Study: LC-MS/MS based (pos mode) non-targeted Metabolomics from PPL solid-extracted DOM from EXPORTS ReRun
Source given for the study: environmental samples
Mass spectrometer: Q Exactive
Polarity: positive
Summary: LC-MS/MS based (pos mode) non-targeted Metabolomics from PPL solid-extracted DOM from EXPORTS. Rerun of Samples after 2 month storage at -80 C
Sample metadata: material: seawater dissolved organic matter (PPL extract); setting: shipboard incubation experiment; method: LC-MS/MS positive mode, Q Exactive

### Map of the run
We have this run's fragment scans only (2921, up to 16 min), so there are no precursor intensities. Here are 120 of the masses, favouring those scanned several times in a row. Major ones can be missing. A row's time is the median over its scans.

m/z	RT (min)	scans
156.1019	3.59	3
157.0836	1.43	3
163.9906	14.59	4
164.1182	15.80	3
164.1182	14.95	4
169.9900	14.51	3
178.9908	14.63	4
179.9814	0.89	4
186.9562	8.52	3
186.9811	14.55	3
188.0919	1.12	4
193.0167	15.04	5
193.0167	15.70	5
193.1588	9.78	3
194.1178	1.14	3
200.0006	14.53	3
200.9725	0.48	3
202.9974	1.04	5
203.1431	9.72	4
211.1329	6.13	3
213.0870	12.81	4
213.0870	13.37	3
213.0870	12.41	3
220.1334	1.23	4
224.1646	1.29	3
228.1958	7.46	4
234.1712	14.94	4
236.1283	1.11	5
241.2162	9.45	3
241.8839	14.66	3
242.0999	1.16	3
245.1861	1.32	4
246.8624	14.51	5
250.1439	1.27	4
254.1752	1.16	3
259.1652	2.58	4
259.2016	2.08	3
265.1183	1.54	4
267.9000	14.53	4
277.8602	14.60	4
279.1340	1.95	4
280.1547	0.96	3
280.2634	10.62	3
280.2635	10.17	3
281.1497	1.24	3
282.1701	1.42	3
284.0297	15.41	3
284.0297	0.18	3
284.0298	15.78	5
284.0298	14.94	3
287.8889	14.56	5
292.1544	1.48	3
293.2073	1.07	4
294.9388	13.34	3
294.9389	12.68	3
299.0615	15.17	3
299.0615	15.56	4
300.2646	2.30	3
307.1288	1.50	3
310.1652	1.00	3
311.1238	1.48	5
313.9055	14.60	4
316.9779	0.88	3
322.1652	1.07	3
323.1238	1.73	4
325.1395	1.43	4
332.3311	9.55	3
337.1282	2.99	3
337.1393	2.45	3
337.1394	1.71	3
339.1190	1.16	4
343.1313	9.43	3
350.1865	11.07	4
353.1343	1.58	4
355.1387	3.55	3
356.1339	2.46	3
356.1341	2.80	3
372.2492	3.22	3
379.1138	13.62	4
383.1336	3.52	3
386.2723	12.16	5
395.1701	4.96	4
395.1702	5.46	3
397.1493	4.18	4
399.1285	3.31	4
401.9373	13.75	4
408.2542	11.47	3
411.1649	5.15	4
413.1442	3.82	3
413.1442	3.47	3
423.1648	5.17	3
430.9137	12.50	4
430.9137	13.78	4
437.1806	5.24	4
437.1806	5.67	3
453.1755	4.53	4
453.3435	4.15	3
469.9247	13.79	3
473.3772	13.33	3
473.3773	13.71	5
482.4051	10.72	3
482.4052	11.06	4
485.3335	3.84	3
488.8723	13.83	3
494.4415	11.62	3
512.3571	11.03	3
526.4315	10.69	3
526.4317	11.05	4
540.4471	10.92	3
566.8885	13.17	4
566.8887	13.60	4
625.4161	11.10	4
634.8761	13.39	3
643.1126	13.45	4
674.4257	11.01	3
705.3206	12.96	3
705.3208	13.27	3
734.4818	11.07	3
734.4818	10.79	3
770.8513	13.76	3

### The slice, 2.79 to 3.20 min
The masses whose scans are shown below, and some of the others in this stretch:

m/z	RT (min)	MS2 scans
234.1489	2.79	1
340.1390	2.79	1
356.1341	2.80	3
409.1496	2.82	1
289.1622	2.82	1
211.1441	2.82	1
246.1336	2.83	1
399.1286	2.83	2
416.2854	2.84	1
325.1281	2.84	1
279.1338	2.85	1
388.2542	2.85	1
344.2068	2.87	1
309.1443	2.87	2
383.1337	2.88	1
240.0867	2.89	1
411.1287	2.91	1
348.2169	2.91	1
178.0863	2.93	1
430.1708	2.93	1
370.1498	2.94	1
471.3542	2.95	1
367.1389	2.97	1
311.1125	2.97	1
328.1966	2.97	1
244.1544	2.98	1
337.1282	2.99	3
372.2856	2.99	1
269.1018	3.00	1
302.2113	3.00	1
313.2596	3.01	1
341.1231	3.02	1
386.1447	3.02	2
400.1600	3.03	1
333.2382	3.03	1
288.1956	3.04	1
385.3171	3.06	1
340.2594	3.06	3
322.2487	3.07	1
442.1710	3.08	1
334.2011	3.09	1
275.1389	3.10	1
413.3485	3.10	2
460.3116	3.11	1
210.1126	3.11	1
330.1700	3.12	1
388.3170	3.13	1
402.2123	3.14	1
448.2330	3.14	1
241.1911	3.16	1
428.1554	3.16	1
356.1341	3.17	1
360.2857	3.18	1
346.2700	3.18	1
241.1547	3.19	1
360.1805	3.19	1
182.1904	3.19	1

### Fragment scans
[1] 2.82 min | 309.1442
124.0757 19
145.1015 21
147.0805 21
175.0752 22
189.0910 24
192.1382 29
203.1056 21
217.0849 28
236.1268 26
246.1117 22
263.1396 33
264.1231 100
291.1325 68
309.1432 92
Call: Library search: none. No confident formula. Neutral losses: CH3NO to 264.1231, CH2O2 to 263.1396. By mass alone: 147.0805 C10H11O+, 145.1015 C11H13+, 124.0757 C7H10NO+.

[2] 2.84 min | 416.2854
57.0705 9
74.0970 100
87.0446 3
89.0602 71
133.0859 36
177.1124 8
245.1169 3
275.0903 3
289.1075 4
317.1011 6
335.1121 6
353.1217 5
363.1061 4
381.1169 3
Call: Best ion formula, uncertain: C18H42NO9+. Confidence 0.50.
Fragment ions: 177.1124 C8H17O4+; 133.0859 C6H13O3+; 89.0602 C4H9O2+; 57.0705 C4H9+

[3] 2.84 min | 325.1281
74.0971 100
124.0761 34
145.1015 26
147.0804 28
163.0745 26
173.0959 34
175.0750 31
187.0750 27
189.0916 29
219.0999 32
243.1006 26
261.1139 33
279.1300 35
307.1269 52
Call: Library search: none. No confident formula. Neutral losses: CH2O2 + H2O to 261.1139. By mass alone: 145.1015 C11H13+, 124.0761 C7H10NO+, 74.0971 C4H12N+.

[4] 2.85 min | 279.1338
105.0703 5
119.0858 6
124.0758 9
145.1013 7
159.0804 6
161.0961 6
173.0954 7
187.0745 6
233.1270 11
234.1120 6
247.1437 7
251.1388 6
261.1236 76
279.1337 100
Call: Best ion formula, uncertain: C14H19N2O4+. Confidence 0.78.
Fragment ions: 279.1337 C14H19N2O4+ (precursor); 261.1236 C14H17N2O3+; 251.1388 C13H19N2O3+; 161.0961 C11H13O+; 159.0804 C11H11O+; 145.1013 C11H13+; 124.0758 C7H10NO+; 119.0858 C9H11+; 105.0703 C8H9+

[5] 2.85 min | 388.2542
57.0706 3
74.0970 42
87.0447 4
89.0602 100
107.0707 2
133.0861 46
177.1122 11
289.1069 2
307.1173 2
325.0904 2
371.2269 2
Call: Ion formula C16H38NO9+; adduct and structure open. Confidence 0.91. Likely class: Organooxygen compounds.
Fragment ions: 177.1122 C8H17O4+; 133.0861 C6H13O3+; 89.0602 C4H9O2+

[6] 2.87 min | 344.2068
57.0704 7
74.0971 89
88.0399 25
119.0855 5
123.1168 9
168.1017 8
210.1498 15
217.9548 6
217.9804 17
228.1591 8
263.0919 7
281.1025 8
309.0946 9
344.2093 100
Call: Best ion formula, uncertain: C17H30NO6+. This scan alone may not settle the call. Confidence 0.78.
Fragment ions: 344.2093 C17H30NO6+ (precursor); 228.1591 C12H22NO3+; 210.1498 C12H20NO2+; 168.1017 C9H14NO2+; 123.1168 C9H15+; 119.0855 C9H11+; 88.0399 C3H6NO2+; 74.0971 C4H12N+; 57.0704 C4H9+

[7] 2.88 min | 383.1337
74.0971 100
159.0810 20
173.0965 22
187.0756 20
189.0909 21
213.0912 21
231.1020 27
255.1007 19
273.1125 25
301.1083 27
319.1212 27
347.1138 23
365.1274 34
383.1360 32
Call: Ion C18H23O9+, likely [M+H]+ of C18H22O9; structure open. Confidence 0.91.
Fragment ions: 383.1360 C18H23O9+ (precursor); 347.1138 C18H19O7+; 301.1083 C17H17O5+; 273.1125 C16H17O4+; 231.1020 C14H15O3+; 213.0912 C14H13O2+; 189.0909 C12H13O2+; 187.0756 C12H11O2+; 173.0965 C12H13O+; 159.0810 C11H11O+

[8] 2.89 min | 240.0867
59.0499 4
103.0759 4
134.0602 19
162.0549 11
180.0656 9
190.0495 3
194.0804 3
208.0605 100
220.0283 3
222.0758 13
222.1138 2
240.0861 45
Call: Ion C11H14NO5+, likely [M+H]+ of C11H13NO5; structure open. Confidence 0.97.
Fragment ions: 240.0861 C11H14NO5+ (precursor); 222.0758 C11H12NO4+; 208.0605 C10H10NO4+; 180.0656 C9H10NO3+; 162.0549 C9H8NO2+; 134.0602 C8H8NO+; 103.0759 C5H11O2+; 59.0499 C3H7O+

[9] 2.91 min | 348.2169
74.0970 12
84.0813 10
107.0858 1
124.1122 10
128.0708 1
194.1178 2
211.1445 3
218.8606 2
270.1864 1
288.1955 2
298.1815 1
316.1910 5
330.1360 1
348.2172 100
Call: Ion C20H30NO4+, likely [M+H]+ of C20H29NO4; structure open. Confidence 0.70.
Fragment ions: 348.2172 C20H30NO4+ (precursor); 316.1910 C19H26NO3+; 298.1815 C19H24NO2+; 270.1864 C18H24NO+; 194.1178 C11H16NO2+; 128.0708 C6H10NO2+; 124.1122 C8H14N+; 107.0858 C8H11+; 84.0813 C5H10N+; 74.0970 C4H12N+

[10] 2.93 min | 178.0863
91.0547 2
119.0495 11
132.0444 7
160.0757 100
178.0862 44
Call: Ion formula C10H12NO2+; adduct and structure open. Confidence 1.00.
Fragment ions: 178.0862 C10H12NO2+ (precursor); 160.0757 C10H10NO+; 132.0444 C8H6NO+; 119.0495 C8H7O+
Ranked candidates for C10H11NO2 [M+H]+: 2-oxo-N-(p-tolyl)propanamide, CC(=O)C(=O)Nc1ccc(C)cc1 (0.06); 5-Hydroxytryptophol, OCCc1c[nH]c2ccc(O)cc12 (0.05); not listed (0.89)

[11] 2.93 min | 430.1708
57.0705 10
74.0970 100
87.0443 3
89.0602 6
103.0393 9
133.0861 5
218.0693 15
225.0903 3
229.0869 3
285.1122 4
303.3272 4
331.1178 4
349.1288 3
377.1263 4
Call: Best ion formula, uncertain: C19H28NO10+. This ion alone may not settle the call. Confidence 0.76.
Fragment ions: 133.0861 C6H13O3+; 103.0393 C4H7O3+; 89.0602 C4H9O2+; 57.0705 C4H9+

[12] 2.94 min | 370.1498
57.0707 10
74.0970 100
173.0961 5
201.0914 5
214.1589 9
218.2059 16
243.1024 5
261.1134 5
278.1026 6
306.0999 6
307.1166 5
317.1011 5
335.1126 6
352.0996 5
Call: Best ion formula, uncertain: C17H24NO8+. Confidence 0.81.
Fragment ions: 335.1126 C17H19O7+; 278.1026 C14H16NO5+; 261.1134 C15H17O4+; 243.1024 C15H15O3+; 214.1589 C15H20N+; 201.0914 C13H13O2+; 173.0961 C12H13O+; 74.0970 C4H12N+; 57.0707 C4H9+

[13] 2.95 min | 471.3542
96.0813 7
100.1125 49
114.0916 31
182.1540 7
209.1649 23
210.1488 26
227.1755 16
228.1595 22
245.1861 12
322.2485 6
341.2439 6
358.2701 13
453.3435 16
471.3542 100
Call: Ion C24H47N4O5+, likely [M+H]+ of C24H46N4O5; structure open. Confidence 0.97. Likely class: Fatty Acyls.
Fragment ions: 471.3542 C24H47N4O5+ (precursor); 453.3435 C24H45N4O4+; 358.2701 C18H36N3O4+; 341.2439 C18H33N2O4+; 245.1861 C12H25N2O3+; 228.1595 C12H22NO3+; 227.1755 C12H23N2O2+; 210.1488 C12H20NO2+; 209.1649 C12H21N2O+; 182.1540 C11H20NO+; 114.0916 C6H12NO+; 100.1125 C6H14N+; 96.0813 C6H10N+

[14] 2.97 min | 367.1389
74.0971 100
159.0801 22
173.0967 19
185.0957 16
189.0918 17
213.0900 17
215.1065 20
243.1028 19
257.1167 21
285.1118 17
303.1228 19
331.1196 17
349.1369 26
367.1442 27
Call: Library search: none. No confident formula. Neutral losses: 2 H2O to 331.1196, CH2O2 + H2O to 303.1228. By mass alone: 74.0971 C4H12N+.

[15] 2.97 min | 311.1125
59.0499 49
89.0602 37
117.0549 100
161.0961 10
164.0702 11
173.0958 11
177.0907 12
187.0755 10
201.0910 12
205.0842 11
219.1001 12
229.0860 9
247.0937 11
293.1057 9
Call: Ion C15H19O7+, likely [M+H]+ of C15H18O7; structure open. Confidence 0.82.
Fragment ions: 229.0860 C14H13O3+; 201.0910 C13H13O2+; 187.0755 C12H11O2+; 177.0907 C11H13O2+; 173.0958 C12H13O+; 161.0961 C11H13O+; 117.0549 C5H9O3+; 89.0602 C4H9O2+; 59.0499 C3H7O+

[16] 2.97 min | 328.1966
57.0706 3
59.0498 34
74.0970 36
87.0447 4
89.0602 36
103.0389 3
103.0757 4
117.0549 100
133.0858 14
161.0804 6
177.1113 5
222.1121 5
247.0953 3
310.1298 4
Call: Ion formula C13H30NO8+; adduct and structure open. Confidence 1.00. Likely class: Carboxylic acids and derivatives.
Fragment ions: 161.0804 C7H13O4+; 133.0858 C6H13O3+; 117.0549 C5H9O3+; 103.0757 C5H11O2+; 89.0602 C4H9O2+; 59.0498 C3H7O+

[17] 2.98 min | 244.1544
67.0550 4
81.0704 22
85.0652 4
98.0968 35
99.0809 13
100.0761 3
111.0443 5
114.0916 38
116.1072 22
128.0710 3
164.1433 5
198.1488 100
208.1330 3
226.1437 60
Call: Ion formula C12H22NO4+; adduct and structure open. Confidence 1.00.
Fragment ions: 226.1437 C12H20NO3+; 198.1488 C11H20NO2+; 164.1433 C11H18N+; 116.1072 C6H14NO+; 114.0916 C6H12NO+; 111.0443 C6H7O2+; 99.0809 C6H11O+; 98.0968 C6H12N+; 85.0652 C5H9O+; 81.0704 C6H9+; 67.0550 C5H7+

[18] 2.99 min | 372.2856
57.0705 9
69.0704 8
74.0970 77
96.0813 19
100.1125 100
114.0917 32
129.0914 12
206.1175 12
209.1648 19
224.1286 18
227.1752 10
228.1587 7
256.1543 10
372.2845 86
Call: Ion C19H38N3O4+, likely [M+H]+ of C19H37N3O4; structure open. Confidence 0.95.
Fragment ions: 372.2845 C19H38N3O4+ (precursor); 256.1543 C13H22NO4+; 227.1752 C12H23N2O2+; 209.1648 C12H21N2O+; 129.0914 C7H13O2+; 114.0917 C6H12NO+; 100.1125 C6H14N+; 96.0813 C6H10N+; 74.0970 C4H12N+; 69.0704 C5H9+; 57.0705 C4H9+

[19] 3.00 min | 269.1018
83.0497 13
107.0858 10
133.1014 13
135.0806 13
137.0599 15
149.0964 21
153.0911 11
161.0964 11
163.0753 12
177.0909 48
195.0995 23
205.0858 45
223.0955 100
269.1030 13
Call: Ion C13H17O6+, likely [M+H]+ of C13H16O6; structure open. Confidence 0.85.
Fragment ions: 269.1030 C13H17O6+ (precursor); 205.0858 C12H13O3+; 177.0909 C11H13O2+; 163.0753 C10H11O2+; 161.0964 C11H13O+; 153.0911 C9H13O2+; 149.0964 C10H13O+; 137.0599 C8H9O2+; 135.0806 C9H11O+; 133.1014 C10H13+; 107.0858 C8H11+; 83.0497 C5H7O+

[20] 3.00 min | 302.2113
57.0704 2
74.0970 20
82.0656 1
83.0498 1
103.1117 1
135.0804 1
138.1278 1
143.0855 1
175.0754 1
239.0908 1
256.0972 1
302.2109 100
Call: Ion formula C19H28NO2+; adduct and structure open. Confidence 0.97.
Fragment ions: 302.2109 C19H28NO2+ (precursor); 143.0855 C11H11+; 138.1278 C9H16N+; 135.0804 C9H11O+; 74.0970 C4H12N+; 57.0704 C4H9+

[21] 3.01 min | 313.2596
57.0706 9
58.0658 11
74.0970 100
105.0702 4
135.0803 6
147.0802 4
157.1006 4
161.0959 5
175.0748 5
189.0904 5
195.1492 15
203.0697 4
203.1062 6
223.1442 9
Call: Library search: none. Tentative formulas, best first: C16H33N4O2+, score 0.13. By mass alone: 74.0970 C4H12N+.

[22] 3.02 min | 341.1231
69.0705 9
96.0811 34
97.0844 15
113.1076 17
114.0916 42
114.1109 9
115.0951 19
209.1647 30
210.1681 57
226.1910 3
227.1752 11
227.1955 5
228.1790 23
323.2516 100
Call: Best ion formula, uncertain: C16H21O8+. This scan alone may not settle the call. Some main peaks are unassigned, so the spectrum may be mixed.

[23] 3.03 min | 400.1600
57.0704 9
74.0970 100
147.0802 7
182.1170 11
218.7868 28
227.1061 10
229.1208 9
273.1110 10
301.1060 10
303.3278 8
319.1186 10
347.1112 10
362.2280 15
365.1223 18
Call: Best ion formula, uncertain: C18H26NO9+. Confidence 0.54.
Fragment ions: 319.1186 C17H19O6+; 147.0802 C10H11O+; 57.0704 C4H9+

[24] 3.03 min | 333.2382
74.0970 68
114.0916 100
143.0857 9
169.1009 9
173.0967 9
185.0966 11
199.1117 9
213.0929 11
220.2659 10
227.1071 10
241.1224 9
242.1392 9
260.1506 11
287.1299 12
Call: Ion C16H33N2O5+, likely [M+NH4]+ of C16H29NO5; structure open. This scan alone may not settle the call. Confidence 0.81.
Fragment ions: 260.1506 C12H22NO5+; 173.0967 C12H13O+; 169.1009 C13H13+; 143.0857 C11H11+; 114.0916 C6H12NO+; 74.0970 C4H12N+

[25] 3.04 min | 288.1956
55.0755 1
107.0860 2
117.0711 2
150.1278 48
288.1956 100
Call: Best ion formula, uncertain: C18H26NO2+. Confidence 0.86.
Fragment ions: 288.1956 C18H26NO2+ (precursor); 150.1278 C10H16N+; 107.0860 C8H11+

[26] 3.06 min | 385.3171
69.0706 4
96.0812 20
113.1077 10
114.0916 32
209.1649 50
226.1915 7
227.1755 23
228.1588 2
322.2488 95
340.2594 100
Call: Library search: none. No confident formula. Neutral losses: C2H7N to 340.2594. By mass alone: 114.0916 C6H12NO+, 113.1077 C6H13N2+, 96.0812 C6H10N+.

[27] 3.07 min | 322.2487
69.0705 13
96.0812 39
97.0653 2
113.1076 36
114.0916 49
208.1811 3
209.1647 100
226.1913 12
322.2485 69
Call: Best ion formula, uncertain: C18H32N3O2+. Confidence 0.83.
Fragment ions: 322.2485 C18H32N3O2+ (precursor); 226.1913 C12H24N3O+; 209.1647 C12H21N2O+; 114.0916 C6H12NO+; 113.1076 C6H13N2+; 96.0812 C6H10N+; 69.0705 C5H9+

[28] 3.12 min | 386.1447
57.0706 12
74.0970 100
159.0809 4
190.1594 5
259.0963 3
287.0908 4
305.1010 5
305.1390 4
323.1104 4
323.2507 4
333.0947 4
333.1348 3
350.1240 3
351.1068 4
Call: Best ion formula, uncertain: C17H24NO9+. This scan alone may not settle the call. Confidence 0.87.
Fragment ions: 190.1594 C13H20N+; 57.0706 C4H9+

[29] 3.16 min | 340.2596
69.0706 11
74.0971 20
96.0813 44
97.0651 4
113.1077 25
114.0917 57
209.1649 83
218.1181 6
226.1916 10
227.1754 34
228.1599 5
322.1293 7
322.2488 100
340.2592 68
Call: Ion formula C18H34N3O3+; adduct and structure open. Confidence 0.99. Likely class: Lactams.
Fragment ions: 340.2592 C18H34N3O3+ (precursor); 228.1599 C12H22NO3+; 227.1754 C12H23N2O2+; 226.1916 C12H24N3O+; 209.1649 C12H21N2O+; 114.0917 C6H12NO+; 113.1077 C6H13N2+; 96.0813 C6H10N+; 74.0971 C4H12N+; 69.0706 C5H9+

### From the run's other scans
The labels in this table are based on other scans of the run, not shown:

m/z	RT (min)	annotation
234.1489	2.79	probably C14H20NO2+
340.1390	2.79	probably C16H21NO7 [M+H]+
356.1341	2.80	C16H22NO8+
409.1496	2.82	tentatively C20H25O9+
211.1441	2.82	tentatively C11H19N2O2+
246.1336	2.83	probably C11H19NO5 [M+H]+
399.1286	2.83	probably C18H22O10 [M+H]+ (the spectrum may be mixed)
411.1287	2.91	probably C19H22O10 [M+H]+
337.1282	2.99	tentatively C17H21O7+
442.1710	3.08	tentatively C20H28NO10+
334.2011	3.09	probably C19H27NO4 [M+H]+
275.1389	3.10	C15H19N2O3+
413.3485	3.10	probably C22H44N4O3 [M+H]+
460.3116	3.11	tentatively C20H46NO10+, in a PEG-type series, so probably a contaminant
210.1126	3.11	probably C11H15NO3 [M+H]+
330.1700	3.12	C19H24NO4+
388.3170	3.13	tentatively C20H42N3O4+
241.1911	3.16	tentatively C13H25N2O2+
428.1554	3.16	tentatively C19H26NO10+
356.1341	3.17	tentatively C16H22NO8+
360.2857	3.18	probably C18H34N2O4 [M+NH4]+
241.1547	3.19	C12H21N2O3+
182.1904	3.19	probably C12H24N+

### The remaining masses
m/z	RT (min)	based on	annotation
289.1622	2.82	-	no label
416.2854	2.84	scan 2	tentatively C18H42NO9+, in a PEG-type series, so probably a contaminant
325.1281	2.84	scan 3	no label
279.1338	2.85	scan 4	tentatively C14H19N2O4+
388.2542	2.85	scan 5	C16H38NO9+
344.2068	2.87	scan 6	tentatively C17H30NO6+
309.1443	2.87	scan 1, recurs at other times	no label (perhaps background, or a peak's tail)
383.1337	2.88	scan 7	probably C18H22O9 [M+H]+
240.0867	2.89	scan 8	probably C11H13NO5 [M+H]+
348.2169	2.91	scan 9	probably C20H29NO4 [M+H]+
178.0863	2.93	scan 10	C10H12NO2+
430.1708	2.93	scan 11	tentatively C19H28NO10+
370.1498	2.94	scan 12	tentatively C17H24NO8+
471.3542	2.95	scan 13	probably C24H46N4O5 [M+H]+
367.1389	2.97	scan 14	no label
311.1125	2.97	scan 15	probably C15H18O7 [M+H]+
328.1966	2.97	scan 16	C13H30NO8+
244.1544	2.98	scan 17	C12H22NO4+
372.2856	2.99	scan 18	probably C19H37N3O4 [M+H]+
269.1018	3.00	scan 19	probably C13H16O6 [M+H]+
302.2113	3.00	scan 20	C19H28NO2+
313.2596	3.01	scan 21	no label
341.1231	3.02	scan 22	tentatively C16H21O8+ (the spectrum may be mixed)
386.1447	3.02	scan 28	tentatively C17H24NO9+
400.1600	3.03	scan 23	tentatively C18H26NO9+
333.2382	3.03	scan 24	probably C16H29NO5 [M+NH4]+
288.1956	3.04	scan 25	tentatively C18H26NO2+
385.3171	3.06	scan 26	no label
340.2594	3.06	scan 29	C18H34N3O3+
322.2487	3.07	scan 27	tentatively C18H32N3O2+
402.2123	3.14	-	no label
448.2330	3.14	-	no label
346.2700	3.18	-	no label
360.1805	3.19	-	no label